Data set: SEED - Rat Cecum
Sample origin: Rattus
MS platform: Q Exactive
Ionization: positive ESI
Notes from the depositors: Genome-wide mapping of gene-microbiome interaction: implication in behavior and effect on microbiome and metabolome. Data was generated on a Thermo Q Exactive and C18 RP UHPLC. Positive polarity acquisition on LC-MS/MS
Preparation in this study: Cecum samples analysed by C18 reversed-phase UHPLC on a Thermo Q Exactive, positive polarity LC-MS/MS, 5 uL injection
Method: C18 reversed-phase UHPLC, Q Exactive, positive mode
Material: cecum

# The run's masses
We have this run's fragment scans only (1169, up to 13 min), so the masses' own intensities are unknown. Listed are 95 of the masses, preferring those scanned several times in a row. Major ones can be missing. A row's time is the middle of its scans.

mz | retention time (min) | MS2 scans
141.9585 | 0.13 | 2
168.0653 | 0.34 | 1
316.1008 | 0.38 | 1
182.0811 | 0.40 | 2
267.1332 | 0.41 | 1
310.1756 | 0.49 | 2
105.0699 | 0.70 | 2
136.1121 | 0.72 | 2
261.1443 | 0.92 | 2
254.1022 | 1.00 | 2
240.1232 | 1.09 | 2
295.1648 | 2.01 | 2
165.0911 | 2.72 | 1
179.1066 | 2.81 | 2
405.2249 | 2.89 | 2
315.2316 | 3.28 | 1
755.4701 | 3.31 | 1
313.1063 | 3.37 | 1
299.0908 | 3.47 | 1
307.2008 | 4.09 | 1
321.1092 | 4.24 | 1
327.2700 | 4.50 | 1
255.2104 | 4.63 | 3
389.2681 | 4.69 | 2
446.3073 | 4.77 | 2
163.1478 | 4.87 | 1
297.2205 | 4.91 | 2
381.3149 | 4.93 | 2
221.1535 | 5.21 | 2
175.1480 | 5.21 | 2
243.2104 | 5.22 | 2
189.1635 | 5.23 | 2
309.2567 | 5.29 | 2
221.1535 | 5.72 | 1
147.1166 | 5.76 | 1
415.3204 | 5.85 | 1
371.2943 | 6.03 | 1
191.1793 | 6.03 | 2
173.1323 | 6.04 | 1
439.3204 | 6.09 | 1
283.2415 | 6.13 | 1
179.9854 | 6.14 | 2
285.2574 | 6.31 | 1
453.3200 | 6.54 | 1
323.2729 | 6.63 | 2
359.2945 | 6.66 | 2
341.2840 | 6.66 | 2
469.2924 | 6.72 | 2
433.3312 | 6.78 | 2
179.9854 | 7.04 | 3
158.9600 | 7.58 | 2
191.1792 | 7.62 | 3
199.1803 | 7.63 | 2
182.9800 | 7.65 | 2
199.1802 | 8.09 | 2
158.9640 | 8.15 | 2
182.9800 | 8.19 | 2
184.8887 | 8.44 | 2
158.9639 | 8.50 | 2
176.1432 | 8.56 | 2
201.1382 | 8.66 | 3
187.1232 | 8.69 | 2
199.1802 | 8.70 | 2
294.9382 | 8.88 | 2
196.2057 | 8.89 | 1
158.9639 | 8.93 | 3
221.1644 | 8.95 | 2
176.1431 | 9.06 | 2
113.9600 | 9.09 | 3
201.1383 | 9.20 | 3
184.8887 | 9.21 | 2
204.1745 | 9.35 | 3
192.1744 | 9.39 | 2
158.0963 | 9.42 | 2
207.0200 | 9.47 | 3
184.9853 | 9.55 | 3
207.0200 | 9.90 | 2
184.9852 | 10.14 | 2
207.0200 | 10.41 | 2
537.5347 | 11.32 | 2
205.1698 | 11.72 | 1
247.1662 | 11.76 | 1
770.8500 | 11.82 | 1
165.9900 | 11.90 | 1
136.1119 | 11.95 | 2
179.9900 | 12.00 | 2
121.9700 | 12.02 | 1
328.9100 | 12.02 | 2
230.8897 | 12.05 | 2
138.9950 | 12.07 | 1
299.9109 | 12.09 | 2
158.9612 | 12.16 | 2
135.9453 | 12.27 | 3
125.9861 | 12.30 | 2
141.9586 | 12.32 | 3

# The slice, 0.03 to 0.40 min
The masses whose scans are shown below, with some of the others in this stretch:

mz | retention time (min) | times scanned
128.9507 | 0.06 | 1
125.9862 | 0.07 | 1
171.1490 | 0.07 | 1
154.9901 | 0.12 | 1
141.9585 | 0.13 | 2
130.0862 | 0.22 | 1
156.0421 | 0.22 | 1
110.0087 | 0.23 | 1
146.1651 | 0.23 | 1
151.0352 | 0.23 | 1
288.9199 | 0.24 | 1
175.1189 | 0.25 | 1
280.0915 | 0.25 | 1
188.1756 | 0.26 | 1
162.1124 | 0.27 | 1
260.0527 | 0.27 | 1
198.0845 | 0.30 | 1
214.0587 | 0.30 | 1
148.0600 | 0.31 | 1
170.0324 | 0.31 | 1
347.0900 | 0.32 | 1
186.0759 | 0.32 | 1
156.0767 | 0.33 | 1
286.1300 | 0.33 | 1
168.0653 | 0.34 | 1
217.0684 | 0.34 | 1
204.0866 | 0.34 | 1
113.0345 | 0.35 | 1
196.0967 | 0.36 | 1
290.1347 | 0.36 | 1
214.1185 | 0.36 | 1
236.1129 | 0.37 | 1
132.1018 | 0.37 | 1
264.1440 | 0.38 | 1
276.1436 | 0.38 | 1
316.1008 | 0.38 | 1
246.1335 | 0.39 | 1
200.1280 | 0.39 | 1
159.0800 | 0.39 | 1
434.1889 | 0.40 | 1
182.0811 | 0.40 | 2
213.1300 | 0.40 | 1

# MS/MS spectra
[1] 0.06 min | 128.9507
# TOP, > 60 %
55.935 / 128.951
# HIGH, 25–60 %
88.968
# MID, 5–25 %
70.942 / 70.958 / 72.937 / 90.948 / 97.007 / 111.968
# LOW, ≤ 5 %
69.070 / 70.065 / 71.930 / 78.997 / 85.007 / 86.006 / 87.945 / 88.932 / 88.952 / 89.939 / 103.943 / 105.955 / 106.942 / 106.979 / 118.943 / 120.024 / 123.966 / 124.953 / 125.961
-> Reads as inorganic or metal-containing ion. (p = 0.80)

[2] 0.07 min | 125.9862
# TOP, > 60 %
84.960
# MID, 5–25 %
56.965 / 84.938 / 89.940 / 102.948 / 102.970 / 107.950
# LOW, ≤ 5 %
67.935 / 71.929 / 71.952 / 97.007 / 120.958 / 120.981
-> Reads as inorganic or metal-containing ion. (p = 0.80)

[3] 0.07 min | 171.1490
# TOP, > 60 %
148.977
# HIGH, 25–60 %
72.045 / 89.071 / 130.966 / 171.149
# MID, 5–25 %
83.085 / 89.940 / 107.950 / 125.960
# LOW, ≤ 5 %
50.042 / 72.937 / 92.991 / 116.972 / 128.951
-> Best ion formula, uncertain: C9H19N2O+. Much of the strong signal is not assigned to this ion.

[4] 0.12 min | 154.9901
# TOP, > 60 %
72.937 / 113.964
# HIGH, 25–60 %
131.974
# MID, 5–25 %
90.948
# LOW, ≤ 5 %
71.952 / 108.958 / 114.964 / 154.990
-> Reads as inorganic or metal-containing ion. (p = 0.80)

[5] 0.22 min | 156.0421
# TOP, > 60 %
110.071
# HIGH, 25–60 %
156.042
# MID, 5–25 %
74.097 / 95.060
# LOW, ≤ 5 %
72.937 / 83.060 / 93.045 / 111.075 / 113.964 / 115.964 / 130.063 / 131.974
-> Reads as inorganic or metal-containing ion. A better scan would help confirm this. (p = 0.78)

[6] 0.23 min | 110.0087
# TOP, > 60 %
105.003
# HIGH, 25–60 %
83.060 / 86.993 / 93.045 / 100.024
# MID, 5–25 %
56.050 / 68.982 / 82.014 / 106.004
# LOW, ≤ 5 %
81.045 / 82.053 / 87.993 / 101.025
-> Probably not a sample metabolite as such: magnesium adduct ion, MgC3H4NO2+. (p = 0.80)

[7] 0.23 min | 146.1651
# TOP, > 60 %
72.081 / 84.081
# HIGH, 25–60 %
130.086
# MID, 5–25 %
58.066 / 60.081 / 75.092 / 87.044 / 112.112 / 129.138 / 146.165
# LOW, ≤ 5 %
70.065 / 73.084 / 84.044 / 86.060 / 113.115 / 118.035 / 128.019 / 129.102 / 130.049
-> Likely spermidine, NCCCCNCCCN (C7H19N3, [M+H]+). Much of the strong signal is not assigned to this ion.

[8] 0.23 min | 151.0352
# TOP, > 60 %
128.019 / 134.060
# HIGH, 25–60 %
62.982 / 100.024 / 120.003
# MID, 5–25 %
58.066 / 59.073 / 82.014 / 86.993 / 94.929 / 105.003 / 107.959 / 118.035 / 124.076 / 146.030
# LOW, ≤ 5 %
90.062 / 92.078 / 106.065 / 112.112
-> Probably not a sample metabolite as such: magnesium adduct ion, MgC5H7N2O2+. (p = 0.65)

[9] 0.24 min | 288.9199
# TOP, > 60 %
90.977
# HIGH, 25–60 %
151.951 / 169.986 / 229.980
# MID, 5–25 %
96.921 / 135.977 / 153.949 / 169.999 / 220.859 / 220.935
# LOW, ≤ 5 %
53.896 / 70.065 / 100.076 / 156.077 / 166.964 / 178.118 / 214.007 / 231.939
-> Reads as inorganic or metal-containing ion. (p = 0.80)

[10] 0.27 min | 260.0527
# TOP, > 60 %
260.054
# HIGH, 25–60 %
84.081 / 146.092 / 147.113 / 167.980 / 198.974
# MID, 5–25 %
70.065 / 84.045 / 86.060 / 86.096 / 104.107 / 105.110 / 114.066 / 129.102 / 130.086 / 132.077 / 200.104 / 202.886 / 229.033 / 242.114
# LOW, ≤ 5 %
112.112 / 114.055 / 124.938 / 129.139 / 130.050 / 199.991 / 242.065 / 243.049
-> Best ion formula, uncertain: C11H11NNaO5+. Another ion of the same compound would help confirm this.

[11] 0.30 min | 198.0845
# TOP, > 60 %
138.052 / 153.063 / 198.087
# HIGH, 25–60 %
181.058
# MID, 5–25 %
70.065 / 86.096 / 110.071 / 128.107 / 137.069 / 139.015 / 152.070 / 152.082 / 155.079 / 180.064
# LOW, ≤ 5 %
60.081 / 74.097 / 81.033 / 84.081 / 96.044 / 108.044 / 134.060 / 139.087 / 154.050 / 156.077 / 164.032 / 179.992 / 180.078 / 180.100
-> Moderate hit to Citrulline, NC(=O)NCCCC(N)C(=O)O; C6H13N3O3 as [M+Na]+. The formula is firmer than the structure.
Annotated peaks: 181.058 C6H10N2NaO3+; 155.079 C5H12N2NaO2+; 153.063 C5H10N2NaO2+; 138.052 C5H9NNaO2+; 137.069 C5H10N2NaO+

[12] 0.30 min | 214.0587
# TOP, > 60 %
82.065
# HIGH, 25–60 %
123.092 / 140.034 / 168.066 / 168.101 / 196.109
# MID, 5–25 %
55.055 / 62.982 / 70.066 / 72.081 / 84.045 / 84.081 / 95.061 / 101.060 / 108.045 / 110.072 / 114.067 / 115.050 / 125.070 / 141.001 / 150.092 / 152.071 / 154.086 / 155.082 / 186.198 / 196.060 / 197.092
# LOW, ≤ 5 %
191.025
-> Elutes with scan 11, and the two masses fit one molecule, C6H13N3O3, as [M+Na]+ there and [M+K]+ here. That would make the ion C6H13KN3O3+.
Annotated peaks: 125.070 C6H9N2O+; 115.050 C4H7N2O2+; 114.067 C4H8N3O+; 110.072 C5H8N3+; 108.045 C6H6NO+; 101.060 C5H9O2+; 95.061 C5H7N2+; 84.081 C5H10N+; 84.045 C4H6NO+; 82.065 C5H8N+; 72.081 C4H10N+; 70.066 C4H8N+; 55.055 C4H7+
Chance of each structure for C6H13N3O3 [M+K]+: Citrulline, NC(=O)NCCCC(N)C(=O)O, p=18%; something else, p=82%

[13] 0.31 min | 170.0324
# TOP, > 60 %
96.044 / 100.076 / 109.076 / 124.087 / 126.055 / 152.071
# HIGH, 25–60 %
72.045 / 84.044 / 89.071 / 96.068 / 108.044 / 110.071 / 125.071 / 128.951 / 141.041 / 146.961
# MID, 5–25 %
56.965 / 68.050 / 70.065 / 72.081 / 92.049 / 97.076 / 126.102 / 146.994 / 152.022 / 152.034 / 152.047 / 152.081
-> Reads as inorganic or metal-containing ion. A better scan would help confirm this. (p = 0.78)

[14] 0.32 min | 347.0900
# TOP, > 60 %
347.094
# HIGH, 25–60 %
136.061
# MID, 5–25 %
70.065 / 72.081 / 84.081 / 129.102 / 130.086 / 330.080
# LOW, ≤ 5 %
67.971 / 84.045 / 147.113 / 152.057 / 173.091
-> Fragments with one fitting formula: 147.113 C6H15N2O2+, 136.061 C5H6N5+, 130.086 C6H12NO2+, 129.102 C6H13N2O+, 84.081 C5H10N+, 84.045 C4H6NO+, 72.081 C4H10N+, 70.065 C4H8N+. Possible markers: 136.061 (protonated adenine), 84.081 (lysine or pipecolate immonium), 70.065 (proline immonium).

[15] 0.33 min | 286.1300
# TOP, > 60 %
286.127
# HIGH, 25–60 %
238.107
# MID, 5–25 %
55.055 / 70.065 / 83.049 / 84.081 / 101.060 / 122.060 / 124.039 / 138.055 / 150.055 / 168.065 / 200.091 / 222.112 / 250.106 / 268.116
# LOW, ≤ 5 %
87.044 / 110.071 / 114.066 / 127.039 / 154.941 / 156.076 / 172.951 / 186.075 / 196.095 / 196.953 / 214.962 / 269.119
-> Fragments with one fitting formula: 168.065 C8H10NO3+, 156.076 C6H10N3O2+, 138.055 C7H8NO2+, 127.039 C6H7O3+, 124.039 C6H6NO2+, 122.060 C7H8NO+, 114.066 C4H8N3O+, 110.071 C5H8N3+, 101.060 C5H9O2+, 87.044 C4H7O2+, 84.081 C5H10N+, 83.049 C5H7O+, 70.065 C4H8N+, 55.055 C4H7+. Possible markers: 84.081 (lysine or pipecolate immonium), 70.065 (proline immonium).

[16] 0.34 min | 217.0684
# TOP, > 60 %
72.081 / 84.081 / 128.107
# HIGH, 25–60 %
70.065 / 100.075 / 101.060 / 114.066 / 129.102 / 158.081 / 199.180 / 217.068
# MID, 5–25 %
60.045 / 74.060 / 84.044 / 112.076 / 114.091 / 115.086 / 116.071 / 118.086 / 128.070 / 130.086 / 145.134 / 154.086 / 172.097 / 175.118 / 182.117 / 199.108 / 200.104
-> Fragments with one fitting formula: 114.066 C4H8N3O+, 112.076 C6H10NO+, 101.060 C5H9O2+, 84.044 C4H6NO+, 74.060 C3H8NO+, 70.065 C4H8N+, 60.045 C2H6NO+. Possible markers: 84.044 (glutamate or glutamine fragment), 70.065 (proline immonium).

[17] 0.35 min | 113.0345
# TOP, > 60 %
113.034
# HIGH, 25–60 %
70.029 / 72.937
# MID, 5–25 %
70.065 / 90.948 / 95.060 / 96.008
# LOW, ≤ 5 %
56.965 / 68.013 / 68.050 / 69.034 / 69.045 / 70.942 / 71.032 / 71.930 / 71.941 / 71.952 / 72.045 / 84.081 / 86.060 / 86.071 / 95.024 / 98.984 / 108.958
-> Likely Uracil, O=c1cc[nH]c(=O)[nH]1 (C4H4N2O2, [M+H]+).

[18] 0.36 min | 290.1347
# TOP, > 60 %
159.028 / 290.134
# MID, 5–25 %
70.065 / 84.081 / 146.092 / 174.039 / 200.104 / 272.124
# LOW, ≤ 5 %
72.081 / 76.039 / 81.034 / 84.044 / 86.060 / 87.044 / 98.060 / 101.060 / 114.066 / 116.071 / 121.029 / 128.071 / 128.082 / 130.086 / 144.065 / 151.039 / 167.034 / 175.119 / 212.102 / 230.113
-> Best ion formula, uncertain: C11H20N3O6+. A better scan would help confirm this. (p = 0.83).
Annotated peaks: 290.134 C11H20N3O6+ (precursor); 272.124 C11H18N3O5+; 230.113 C9H16N3O4+; 174.039 C6H8NO5+; 159.028 C4H5N3O4+•; 146.092 C5H12N3O2+; 144.065 C6H10NO3+; 130.086 C6H12NO2+; 116.071 C5H10NO2+; 114.066 C4H8N3O+; 87.044 C4H7O2+; 84.081 C5H10N+; 70.065 C4H8N+

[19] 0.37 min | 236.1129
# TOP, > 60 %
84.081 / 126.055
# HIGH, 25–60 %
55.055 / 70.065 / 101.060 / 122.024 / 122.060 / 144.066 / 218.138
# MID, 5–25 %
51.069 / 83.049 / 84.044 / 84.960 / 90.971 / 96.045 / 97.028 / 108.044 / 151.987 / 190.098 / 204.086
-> [M+H]+ of C9H17NO6; a weak lead is Methyl 2-acetamido-2-deoxy-glucopyranoside, COC1OC(CO)C(O)C(O)C1NC(C)=O or something close to it. (p = 0.61). Likely class: Organooxygen compounds.
Annotated peaks: 204.086 C8H14NO5+; 144.066 C6H10NO3+; 126.055 C6H8NO2+; 122.060 C7H8NO+; 122.024 C6H4NO2+; 108.044 C6H6NO+; 101.060 C5H9O2+; 97.028 C5H5O2+; 96.045 C5H6NO+; 84.081 C5H10N+; 84.044 C4H6NO+; 83.049 C5H7O+; 70.065 C4H8N+; 55.055 C4H7+
Chance of each structure for C9H17NO6 [M+H]+: Methyl 2-acetamido-2-deoxy-glucopyranoside, COC1OC(CO)C(O)C(O)C1NC(C)=O, p=14%; COC1C(O)C(CO)OC(O)C1NC(C)=O, p=6%; COC1OC(CO)C(NC(C)=O)C(O)C1O, p=5%; COC(C(C=O)NC(C)=O)C(O)C(O)CO, p=4%; something else, p=71%

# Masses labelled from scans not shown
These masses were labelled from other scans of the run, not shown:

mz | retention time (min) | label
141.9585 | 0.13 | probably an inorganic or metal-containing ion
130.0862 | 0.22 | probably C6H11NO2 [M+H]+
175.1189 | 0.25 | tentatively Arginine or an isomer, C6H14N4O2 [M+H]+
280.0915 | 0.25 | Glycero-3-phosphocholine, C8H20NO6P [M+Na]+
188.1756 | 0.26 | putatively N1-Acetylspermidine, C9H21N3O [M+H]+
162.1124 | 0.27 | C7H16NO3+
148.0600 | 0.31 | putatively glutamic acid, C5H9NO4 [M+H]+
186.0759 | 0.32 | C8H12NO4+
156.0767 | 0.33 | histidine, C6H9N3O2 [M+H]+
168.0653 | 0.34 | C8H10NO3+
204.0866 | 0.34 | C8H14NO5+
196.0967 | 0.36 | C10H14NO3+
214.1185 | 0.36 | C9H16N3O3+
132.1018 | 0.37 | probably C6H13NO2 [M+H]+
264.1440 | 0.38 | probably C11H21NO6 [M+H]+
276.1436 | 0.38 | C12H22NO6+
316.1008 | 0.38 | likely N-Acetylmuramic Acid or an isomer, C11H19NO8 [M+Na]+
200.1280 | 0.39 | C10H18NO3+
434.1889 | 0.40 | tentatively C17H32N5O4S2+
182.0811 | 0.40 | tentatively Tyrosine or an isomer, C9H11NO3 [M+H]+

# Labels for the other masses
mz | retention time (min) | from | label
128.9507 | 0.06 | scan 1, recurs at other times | probably an inorganic or metal-containing ion (perhaps background, or a peak's tail)
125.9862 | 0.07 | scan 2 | probably an inorganic or metal-containing ion
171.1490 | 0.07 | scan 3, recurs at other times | tentatively C9H19N2O+ (the spectrum may be mixed) (perhaps background, or a peak's tail)
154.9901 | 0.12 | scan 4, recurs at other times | probably an inorganic or metal-containing ion (perhaps background, or a peak's tail)
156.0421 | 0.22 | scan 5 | probably an inorganic or metal-containing ion
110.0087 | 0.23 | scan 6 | probably a magnesium adduct ion
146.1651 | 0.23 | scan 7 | likely spermidine, C7H19N3 [M+H]+ (the spectrum may be mixed)
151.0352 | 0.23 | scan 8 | probably a magnesium adduct ion
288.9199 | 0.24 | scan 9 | probably an inorganic or metal-containing ion
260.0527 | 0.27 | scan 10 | tentatively C11H11NNaO5+
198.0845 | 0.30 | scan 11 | tentatively Citrulline or an isomer, C6H13N3O3 [M+Na]+
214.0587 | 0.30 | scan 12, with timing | probably [M+K]+ of the molecule that gives 198.0845 (tentatively Citrulline or an isomer)
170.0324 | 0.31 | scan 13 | probably an inorganic or metal-containing ion
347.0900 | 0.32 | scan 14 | unknown
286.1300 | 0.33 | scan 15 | unknown
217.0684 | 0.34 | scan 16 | unknown
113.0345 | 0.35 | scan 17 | likely Uracil, C4H4N2O2 [M+H]+
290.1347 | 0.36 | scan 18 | tentatively C11H20N3O6+
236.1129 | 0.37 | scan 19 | tentatively Methyl 2-acetamido-2-deoxy-glucopyranoside or an isomer, C9H17NO6 [M+H]+
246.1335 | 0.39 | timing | probably [M+H-H2O]+ of the molecule that gives 264.1440 (C11H21NO6)
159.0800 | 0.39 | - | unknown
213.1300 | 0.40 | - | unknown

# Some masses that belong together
- At 0.30 min, 2 masses probably come from one molecule, tentatively Citrulline or an isomer (C6H13N3O3): 198.0845 [M+Na]+ and 214.0587 [M+K]+.
- At 0.38 min, 2 masses probably come from one molecule, C11H21NO6: 264.1440 [M+H]+ and 246.1335 [M+H-H2O]+.